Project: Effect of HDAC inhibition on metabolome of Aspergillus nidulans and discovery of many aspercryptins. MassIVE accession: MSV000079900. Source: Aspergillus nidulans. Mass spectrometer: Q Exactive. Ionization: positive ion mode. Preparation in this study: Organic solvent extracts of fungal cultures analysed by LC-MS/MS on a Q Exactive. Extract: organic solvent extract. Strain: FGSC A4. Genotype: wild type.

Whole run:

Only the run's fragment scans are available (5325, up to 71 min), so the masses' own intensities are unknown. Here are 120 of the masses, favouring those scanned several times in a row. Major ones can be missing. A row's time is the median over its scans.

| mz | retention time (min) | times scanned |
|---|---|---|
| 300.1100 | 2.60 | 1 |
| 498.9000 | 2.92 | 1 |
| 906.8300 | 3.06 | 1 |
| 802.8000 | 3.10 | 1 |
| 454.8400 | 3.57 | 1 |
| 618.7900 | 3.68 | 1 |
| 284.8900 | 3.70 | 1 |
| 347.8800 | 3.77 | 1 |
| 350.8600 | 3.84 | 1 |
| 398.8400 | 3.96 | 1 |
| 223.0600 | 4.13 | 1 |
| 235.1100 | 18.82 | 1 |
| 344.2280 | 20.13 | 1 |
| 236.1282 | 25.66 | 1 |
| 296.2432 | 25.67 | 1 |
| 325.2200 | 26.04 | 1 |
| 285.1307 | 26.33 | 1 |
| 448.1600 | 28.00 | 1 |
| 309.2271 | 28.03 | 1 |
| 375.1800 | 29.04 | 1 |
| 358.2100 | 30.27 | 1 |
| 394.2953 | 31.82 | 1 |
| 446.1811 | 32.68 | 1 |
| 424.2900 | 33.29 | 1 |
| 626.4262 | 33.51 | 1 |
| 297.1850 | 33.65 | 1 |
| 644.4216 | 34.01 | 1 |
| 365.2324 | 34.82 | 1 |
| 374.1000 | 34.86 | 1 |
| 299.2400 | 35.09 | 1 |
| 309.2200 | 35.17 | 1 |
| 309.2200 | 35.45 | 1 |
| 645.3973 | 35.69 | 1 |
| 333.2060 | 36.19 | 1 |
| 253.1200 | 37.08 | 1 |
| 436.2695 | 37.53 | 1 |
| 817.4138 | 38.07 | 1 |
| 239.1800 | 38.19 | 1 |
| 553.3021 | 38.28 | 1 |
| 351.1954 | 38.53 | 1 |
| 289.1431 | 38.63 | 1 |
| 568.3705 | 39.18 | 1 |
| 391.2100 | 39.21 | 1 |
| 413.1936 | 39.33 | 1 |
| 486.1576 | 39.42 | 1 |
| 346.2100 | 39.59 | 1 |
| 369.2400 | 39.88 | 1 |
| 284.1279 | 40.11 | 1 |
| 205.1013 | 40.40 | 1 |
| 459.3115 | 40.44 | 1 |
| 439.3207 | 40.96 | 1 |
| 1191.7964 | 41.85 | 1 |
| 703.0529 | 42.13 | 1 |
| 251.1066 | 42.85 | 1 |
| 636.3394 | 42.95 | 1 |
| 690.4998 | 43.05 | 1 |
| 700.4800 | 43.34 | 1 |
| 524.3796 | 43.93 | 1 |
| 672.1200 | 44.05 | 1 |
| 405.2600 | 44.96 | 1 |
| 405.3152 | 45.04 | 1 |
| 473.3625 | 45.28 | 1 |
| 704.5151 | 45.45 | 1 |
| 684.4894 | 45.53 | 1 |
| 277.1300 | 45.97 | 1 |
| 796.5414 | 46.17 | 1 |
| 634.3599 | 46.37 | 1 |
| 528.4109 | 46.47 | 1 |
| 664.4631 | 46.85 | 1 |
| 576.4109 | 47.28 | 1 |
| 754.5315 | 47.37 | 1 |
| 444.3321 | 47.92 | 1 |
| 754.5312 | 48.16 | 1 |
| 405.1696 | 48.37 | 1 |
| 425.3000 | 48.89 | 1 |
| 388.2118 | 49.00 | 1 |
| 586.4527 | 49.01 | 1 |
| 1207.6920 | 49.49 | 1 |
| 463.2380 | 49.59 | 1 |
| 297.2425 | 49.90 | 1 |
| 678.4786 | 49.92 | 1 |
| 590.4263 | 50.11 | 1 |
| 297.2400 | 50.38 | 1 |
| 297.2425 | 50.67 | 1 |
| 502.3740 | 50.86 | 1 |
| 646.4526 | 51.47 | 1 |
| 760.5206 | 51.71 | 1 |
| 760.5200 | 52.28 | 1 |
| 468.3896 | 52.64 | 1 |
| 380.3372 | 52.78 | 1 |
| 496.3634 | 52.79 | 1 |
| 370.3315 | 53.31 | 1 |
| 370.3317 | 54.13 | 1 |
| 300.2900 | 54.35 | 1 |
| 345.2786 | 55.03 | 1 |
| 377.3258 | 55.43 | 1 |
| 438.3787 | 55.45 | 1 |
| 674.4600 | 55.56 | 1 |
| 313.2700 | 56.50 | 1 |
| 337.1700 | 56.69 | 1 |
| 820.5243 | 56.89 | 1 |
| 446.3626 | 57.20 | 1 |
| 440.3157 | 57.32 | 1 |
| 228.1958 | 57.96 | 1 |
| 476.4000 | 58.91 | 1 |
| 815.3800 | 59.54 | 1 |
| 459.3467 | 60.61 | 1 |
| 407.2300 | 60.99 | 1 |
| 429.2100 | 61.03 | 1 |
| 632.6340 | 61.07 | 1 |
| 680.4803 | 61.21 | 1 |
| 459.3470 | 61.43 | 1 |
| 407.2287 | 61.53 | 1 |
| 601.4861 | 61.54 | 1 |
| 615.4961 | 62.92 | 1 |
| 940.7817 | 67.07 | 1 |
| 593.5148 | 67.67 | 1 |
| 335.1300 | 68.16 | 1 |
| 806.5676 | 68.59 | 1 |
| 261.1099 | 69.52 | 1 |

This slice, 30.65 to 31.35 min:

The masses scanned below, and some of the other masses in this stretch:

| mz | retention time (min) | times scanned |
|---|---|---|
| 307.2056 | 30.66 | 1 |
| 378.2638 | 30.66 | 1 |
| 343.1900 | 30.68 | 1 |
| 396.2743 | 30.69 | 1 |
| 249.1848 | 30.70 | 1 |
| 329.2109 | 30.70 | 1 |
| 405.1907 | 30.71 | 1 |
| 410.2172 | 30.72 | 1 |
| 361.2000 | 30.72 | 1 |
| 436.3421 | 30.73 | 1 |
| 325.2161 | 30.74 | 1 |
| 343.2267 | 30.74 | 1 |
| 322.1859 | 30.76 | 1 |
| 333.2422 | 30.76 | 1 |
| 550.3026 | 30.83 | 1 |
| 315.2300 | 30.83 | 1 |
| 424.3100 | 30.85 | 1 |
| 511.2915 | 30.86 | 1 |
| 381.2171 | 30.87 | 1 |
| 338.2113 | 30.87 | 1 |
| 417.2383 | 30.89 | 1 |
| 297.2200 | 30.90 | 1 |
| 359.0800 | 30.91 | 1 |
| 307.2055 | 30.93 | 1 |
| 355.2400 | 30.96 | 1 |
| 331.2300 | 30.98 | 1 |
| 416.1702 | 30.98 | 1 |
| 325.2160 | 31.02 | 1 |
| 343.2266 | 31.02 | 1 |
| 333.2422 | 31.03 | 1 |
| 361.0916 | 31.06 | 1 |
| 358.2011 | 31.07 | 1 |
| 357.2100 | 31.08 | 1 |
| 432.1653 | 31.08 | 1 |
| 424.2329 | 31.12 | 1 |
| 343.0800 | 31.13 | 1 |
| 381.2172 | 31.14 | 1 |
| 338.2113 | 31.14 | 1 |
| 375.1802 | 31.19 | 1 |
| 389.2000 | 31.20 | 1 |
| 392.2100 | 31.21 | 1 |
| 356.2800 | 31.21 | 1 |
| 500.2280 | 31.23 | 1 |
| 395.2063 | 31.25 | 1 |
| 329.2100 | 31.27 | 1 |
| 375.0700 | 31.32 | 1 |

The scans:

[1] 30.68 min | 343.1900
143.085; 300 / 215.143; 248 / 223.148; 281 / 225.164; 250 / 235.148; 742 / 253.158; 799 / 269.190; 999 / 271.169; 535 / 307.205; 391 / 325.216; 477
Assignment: Fragments: 253.158 C18H21O+, 235.148 C18H19+, 225.164 C17H21+, 223.148 C17H19+, 215.143 C15H19O+, 143.085 C11H11+. Ion formula probably C21H27O4+.

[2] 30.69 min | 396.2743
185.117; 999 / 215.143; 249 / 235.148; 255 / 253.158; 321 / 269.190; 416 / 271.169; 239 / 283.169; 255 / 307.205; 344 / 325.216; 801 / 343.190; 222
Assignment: Peaks explained: 269.190 C19H25O+, 185.117 C10H17O3+. C22H38NO5+; most likely C22H34O5 as [M+NH4]+. No structure assigned.

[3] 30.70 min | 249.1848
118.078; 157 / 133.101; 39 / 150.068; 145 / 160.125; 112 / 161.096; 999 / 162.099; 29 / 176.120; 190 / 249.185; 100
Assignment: The ion is C16H25O2+.

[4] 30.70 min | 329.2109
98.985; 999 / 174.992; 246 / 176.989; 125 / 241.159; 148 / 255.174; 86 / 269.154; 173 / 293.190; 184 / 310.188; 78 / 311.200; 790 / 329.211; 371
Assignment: Fragments: 311.200 C21H27O2+, 293.190 C21H25O+, 269.154 C18H21O2+, 241.159 C17H21O+. The ion is C21H29O3+.

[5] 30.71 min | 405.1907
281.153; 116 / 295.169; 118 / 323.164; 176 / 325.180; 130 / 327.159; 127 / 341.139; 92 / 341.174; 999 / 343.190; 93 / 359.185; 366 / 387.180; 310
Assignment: C22H29O7+; most likely C22H28O7 as [M+H]+. No structure assigned.

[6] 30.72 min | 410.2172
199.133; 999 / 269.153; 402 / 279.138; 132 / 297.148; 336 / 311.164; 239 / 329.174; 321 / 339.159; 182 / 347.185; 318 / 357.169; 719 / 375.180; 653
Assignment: Fragments: 339.159 C21H23O4+, 269.153 C18H21O2+, 199.133 C11H19O3+. C21H32NO7+; most likely C21H28O7 as [M+NH4]+. No structure assigned.

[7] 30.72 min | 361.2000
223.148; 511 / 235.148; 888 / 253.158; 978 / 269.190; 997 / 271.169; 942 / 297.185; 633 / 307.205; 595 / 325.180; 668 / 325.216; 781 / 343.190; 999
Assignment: Fragments: 343.190 C21H27O4+, 271.169 C18H23O2+, 269.190 C19H25O+, 253.158 C18H21O+. Ion formula probably C21H29O5+.

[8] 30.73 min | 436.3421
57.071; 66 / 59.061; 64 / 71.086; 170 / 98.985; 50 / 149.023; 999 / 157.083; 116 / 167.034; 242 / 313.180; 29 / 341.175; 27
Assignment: Fragment formulas: 167.034 C8H7O4+, 149.023 C8H5O3+, 71.086 C5H11+, 57.071 C4H9+. C26H46NO4+; most likely C26H42O4 as [M+NH4]+. No structure assigned. Class: Benzene and substituted derivatives.
Ranked candidates for C26H42O4 [M+NH4]+:
- 0.11 Dinonyl phthalate, CCCCCCCCCOC(=O)c1ccccc1C(=O)OCCCCCCCCC
- 0.05 Octyl decyl phthalate, CCCCCCCCCCOC(=O)c1ccccc1C(=O)OCCCCCCCC
- 0.04 1-O-heptyl 2-O-undecyl benzene-1,2-dicarboxylate, CCCCCCCCCCCOC(=O)c1ccccc1C(=O)OCCCCCCC
- 0.03 bis(2-ethylheptyl) benzene-1,2-dicarboxylate, CCCCCC(CC)COC(=O)c1ccccc1C(=O)OCC(CC)CCCCC
- 0.77 other

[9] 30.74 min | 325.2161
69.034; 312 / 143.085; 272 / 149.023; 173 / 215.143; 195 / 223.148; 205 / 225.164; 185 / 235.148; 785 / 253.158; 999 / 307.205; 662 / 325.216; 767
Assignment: The ion is C22H29O2+.

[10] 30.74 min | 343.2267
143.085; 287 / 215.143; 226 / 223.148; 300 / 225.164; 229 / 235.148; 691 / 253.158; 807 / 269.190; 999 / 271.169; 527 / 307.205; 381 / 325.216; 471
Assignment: Fragment formulas: 269.190 C19H25O+, 253.158 C18H21O+, 223.148 C17H19+. The ion is C22H31O3+.

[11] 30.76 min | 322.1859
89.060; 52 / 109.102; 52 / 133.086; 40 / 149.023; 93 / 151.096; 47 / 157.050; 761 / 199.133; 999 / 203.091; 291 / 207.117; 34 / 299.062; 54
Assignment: Fragments: 199.133 C11H19O3+, 157.050 C7H9O4+. C14H28NO7+; most likely C14H24O7 as [M+NH4]+. No structure assigned.

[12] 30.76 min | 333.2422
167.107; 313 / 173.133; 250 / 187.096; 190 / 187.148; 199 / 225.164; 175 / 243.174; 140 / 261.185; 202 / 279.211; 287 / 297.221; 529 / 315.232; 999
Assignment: Fragment formulas: 315.232 C21H31O2+, 297.221 C21H29O+, 279.211 C21H27+, 167.107 C10H15O2+. The ion is C21H33O3+.

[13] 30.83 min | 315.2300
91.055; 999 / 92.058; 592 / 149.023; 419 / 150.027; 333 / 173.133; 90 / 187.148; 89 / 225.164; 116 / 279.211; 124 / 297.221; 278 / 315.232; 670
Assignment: Assigned ions: 297.221 C21H29O+, 91.055 C7H7+. Ion formula probably C21H31O2+.

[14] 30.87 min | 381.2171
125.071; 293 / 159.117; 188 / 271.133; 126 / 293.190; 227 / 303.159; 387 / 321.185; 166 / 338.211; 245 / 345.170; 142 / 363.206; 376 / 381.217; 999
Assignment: Fragment formulas: 321.185 C22H25O2+, 293.190 C21H25O+, 159.117 C12H15+, 125.071 C6H9N2O+. Ion formula probably C23H29N2O3+.

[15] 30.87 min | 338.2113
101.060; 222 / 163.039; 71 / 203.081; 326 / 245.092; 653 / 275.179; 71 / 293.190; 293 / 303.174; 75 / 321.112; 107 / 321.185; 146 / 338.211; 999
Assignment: Mass differences fit NH3 to 321.185, H2O + NH3 to 303.174, CH3NO to 293.190. By mass alone: 101.060 C5H9O2+.

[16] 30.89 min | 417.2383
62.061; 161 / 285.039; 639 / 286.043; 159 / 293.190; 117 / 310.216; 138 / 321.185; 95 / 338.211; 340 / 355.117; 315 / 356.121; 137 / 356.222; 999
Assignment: Assigned product ions: 356.222 C22H30NO3+, 338.211 C22H28NO2+. Ion formula probably C23H33N2O5+.

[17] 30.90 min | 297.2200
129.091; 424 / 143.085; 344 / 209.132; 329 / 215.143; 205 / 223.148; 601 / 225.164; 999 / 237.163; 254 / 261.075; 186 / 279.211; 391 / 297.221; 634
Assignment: Fragments: 225.164 C17H21+, 223.148 C17H19+. Ion formula probably C21H29O+.

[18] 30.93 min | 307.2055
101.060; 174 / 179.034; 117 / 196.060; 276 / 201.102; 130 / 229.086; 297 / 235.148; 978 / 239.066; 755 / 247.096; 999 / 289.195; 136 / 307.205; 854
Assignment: Mass differences fit H2O to 289.195. By mass alone: 101.060 C5H9O2+.

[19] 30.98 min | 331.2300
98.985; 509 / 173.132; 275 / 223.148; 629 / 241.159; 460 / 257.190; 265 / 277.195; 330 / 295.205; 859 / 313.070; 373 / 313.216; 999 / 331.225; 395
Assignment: Unknown.

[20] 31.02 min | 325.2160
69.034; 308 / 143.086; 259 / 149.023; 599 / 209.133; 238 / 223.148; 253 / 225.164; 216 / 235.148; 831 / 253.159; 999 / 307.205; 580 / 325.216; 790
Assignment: Fragments: 307.205 C22H27O+, 253.159 C18H21O+, 235.148 C18H19+, 69.034 C4H5O+. The ion is C22H29O2+.

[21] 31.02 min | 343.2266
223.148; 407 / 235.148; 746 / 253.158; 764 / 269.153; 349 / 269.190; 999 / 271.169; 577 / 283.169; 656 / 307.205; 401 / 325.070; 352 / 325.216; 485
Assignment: Assigned ions: 269.153 C18H21O2+, 223.148 C17H19+. The ion is C22H31O3+.

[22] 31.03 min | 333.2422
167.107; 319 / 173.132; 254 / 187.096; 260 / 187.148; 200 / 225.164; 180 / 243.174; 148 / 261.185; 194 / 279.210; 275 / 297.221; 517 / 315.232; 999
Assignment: C21H33O3+; most likely C21H32O3 as [M+H]+. No structure assigned.

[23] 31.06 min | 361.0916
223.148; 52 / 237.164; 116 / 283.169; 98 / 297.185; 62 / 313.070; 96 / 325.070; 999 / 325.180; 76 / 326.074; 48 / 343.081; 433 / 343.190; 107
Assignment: Candidate ion formulas, none certain: C18H17O8+, score 0.92. If right, neutral C18H16O8, [M+H]+. Mass differences fit H2O to 343.081, 2 H2O to 325.070.

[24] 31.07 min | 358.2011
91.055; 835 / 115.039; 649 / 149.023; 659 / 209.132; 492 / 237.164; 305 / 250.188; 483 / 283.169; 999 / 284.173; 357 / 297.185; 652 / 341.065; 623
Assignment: Assigned product ions: 283.169 C19H23O2+, 91.055 C7H7+. C21H28NO4+; most likely C21H24O4 as [M+NH4]+. No structure assigned.

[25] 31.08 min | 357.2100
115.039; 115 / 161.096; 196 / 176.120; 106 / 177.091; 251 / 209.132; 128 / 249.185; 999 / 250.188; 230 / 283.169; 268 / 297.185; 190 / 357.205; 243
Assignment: Candidate ion formulas, none certain: C19H33O4S+, score 0.11. By mass alone: 115.039 C5H7O3+.

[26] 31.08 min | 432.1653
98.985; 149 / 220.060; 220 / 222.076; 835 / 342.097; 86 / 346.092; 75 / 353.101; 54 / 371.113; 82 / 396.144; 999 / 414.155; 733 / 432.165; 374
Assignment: Assigned ions: 414.155 C22H24NO7+, 396.144 C22H22NO6+, 371.113 C20H19O7+, 342.097 C18H16NO6+, 222.076 C11H12NO4+, 220.060 C11H10NO4+. C22H26NO8+; most likely C22H25NO8 as [M+H]+. No structure assigned.

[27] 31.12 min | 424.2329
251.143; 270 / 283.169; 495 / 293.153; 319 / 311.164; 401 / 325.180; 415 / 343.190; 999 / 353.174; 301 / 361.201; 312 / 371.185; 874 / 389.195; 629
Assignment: Fragments: 389.195 C22H29O6+, 371.185 C22H27O5+, 343.190 C21H27O4+, 283.169 C19H23O2+. C22H34NO7+; most likely C22H30O7 as [M+NH4]+. No structure assigned.
Ranked candidates for C22H30O7 [M+NH4]+:
- 0.18 C=C1CC23CC1(O)CCC2C1(C=O)CC(O)CC(C)(C(=O)OC)C1C3C(=O)OC
- 0.05 C=C1C(O)C23CC1(O)CCC2C1(C=O)CCCC(C)(C(=O)OC)C1C3C(=O)OC
- 0.05 C=C1CC23CC1(O)C(O)CC2C1(C=O)CCCC(C)(C(=O)OC)C1C3C(=O)OC
- 0.04 C=C1CC23CC1(O)CCC2C1(C=O)CCC(O)C(C)(C(=O)OC)C1C3C(=O)OC
- 0.68 other

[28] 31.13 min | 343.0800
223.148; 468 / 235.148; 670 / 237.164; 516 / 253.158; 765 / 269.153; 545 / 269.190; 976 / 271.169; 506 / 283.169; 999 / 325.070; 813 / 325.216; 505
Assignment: Ion formula probably C18H15O7+. This ion alone may not settle the call. Some main peaks are unassigned, so the spectrum may be mixed.

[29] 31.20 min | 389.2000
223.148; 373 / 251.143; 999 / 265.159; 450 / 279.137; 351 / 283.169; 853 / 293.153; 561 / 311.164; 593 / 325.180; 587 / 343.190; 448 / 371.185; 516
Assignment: Unknown.

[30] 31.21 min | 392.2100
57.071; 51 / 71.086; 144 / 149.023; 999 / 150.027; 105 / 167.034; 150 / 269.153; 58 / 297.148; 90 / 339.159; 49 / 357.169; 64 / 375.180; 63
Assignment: Candidate ion formulas, none certain: C20H31N3O3P+, score 0.71. If right, neutral C20H30N3O3P, [M+H]+. Under C20H31N3O3P+: assigned ions: 71.086 C5H11+, 57.071 C4H9+.

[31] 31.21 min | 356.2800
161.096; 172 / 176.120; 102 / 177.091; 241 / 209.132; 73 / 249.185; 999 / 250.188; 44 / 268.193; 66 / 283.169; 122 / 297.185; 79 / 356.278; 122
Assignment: Assigned ions: 177.091 C11H13O2+, 161.096 C11H13O+. C20H38NO4+; most likely C20H34O4 as [M+NH4]+. No structure assigned.

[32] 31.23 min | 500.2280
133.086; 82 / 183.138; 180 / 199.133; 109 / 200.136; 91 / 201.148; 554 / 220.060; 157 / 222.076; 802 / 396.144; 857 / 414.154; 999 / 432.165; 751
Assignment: Fragment formulas: 396.144 C22H22NO6+, 222.076 C11H12NO4+. C27H34NO8+; most likely C27H33NO8 as [M+H]+. No structure assigned.

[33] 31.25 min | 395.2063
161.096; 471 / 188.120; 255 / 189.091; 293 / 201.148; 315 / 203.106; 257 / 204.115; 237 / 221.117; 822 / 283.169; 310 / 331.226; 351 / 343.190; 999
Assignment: Fragment formulas: 221.117 C13H17O3+, 201.148 C11H21O3+, 161.096 C11H13O+. Ion formula probably C21H31O7+.

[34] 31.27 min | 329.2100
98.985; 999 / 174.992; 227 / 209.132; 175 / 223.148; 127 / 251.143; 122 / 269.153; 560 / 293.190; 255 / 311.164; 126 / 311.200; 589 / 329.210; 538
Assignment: Assigned product ions: 311.200 C21H27O2+, 223.148 C17H19+, 209.132 C16H17+. The ion is C21H29O3+.

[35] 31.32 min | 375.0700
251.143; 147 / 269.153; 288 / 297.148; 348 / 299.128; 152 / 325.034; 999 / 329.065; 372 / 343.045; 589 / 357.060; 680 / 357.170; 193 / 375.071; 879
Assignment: Fragment formulas: 357.060 C18H13O8+, 343.045 C17H11O8+, 329.065 C17H13O7+, 325.034 C17H9O7+. C18H15O9+; most likely C18H14O9 as [M+H]+. No structure assigned.

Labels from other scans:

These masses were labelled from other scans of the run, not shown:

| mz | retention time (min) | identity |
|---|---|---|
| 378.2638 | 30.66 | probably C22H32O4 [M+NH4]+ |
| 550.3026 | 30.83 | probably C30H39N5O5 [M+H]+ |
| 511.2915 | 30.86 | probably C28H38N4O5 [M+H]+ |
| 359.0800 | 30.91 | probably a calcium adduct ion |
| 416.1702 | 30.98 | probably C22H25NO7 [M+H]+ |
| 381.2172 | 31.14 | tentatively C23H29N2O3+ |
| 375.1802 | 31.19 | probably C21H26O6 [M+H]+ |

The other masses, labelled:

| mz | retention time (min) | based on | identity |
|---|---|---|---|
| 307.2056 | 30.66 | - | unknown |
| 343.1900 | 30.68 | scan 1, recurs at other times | tentatively C21H27O4+ (perhaps background, or a peak's tail) |
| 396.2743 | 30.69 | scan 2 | probably C22H34O5 [M+NH4]+ |
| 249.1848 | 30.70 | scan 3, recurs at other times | C16H25O2+ (perhaps background, or a peak's tail) |
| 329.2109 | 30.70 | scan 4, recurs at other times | probably C21H29O3+ (perhaps background, or a peak's tail) |
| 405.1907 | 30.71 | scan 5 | probably C22H28O7 [M+H]+ |
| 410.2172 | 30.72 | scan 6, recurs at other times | probably C21H28O7 [M+NH4]+ (perhaps background, or a peak's tail) |
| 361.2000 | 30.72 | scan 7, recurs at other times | tentatively C21H29O5+ (perhaps background, or a peak's tail) |
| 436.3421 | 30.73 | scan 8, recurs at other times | probably C26H42O4 [M+NH4]+ (perhaps background, or a peak's tail) |
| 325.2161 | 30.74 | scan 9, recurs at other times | C22H29O2+ (perhaps background, or a peak's tail) |
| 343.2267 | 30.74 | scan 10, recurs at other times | C22H31O3+ (perhaps background, or a peak's tail) |
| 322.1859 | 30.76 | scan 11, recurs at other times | probably C14H24O7 [M+NH4]+ (perhaps background, or a peak's tail) |
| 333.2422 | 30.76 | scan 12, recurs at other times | C21H33O3+ (perhaps background, or a peak's tail) |
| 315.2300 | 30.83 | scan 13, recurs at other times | tentatively C21H31O2+ (perhaps background, or a peak's tail) |
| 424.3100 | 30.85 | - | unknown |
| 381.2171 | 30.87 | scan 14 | tentatively C23H29N2O3+ |
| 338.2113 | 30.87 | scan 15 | unknown |
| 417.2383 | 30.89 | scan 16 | tentatively C23H33N2O5+ |
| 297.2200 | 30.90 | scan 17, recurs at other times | tentatively C21H29O+ (perhaps background, or a peak's tail) |
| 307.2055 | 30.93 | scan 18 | unknown |
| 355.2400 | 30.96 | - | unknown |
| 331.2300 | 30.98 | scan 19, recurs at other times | unknown (perhaps background, or a peak's tail) |
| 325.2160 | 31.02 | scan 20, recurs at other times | C22H29O2+ (perhaps background, or a peak's tail) |
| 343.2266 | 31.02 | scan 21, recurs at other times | probably C22H31O3+ (perhaps background, or a peak's tail) |
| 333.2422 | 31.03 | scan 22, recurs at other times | probably C21H32O3 [M+H]+ (perhaps background, or a peak's tail) |
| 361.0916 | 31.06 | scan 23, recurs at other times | unknown (perhaps background, or a peak's tail) |
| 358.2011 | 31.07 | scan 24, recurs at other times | probably C21H24O4 [M+NH4]+ (perhaps background, or a peak's tail) |
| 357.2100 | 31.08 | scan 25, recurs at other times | unknown (perhaps background, or a peak's tail) |
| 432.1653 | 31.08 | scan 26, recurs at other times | probably C22H25NO8 [M+H]+ (perhaps background, or a peak's tail) |
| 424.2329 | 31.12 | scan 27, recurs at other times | probably C22H30O7 [M+NH4]+ (perhaps background, or a peak's tail) |
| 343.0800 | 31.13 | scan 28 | tentatively C18H15O7+ (the spectrum may be mixed) |
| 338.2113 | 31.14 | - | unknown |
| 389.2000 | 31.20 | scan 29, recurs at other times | unknown (perhaps background, or a peak's tail) |
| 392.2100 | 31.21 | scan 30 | unknown |
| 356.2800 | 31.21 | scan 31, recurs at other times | probably C20H34O4 [M+NH4]+ (perhaps background, or a peak's tail) |
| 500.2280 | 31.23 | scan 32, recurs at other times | probably C27H33NO8 [M+H]+ (perhaps background, or a peak's tail) |
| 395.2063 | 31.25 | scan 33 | tentatively C21H31O7+ |
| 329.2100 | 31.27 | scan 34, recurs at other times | probably C21H29O3+ (perhaps background, or a peak's tail) |
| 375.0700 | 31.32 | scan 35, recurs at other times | probably C18H14O9 [M+H]+ (perhaps background, or a peak's tail) |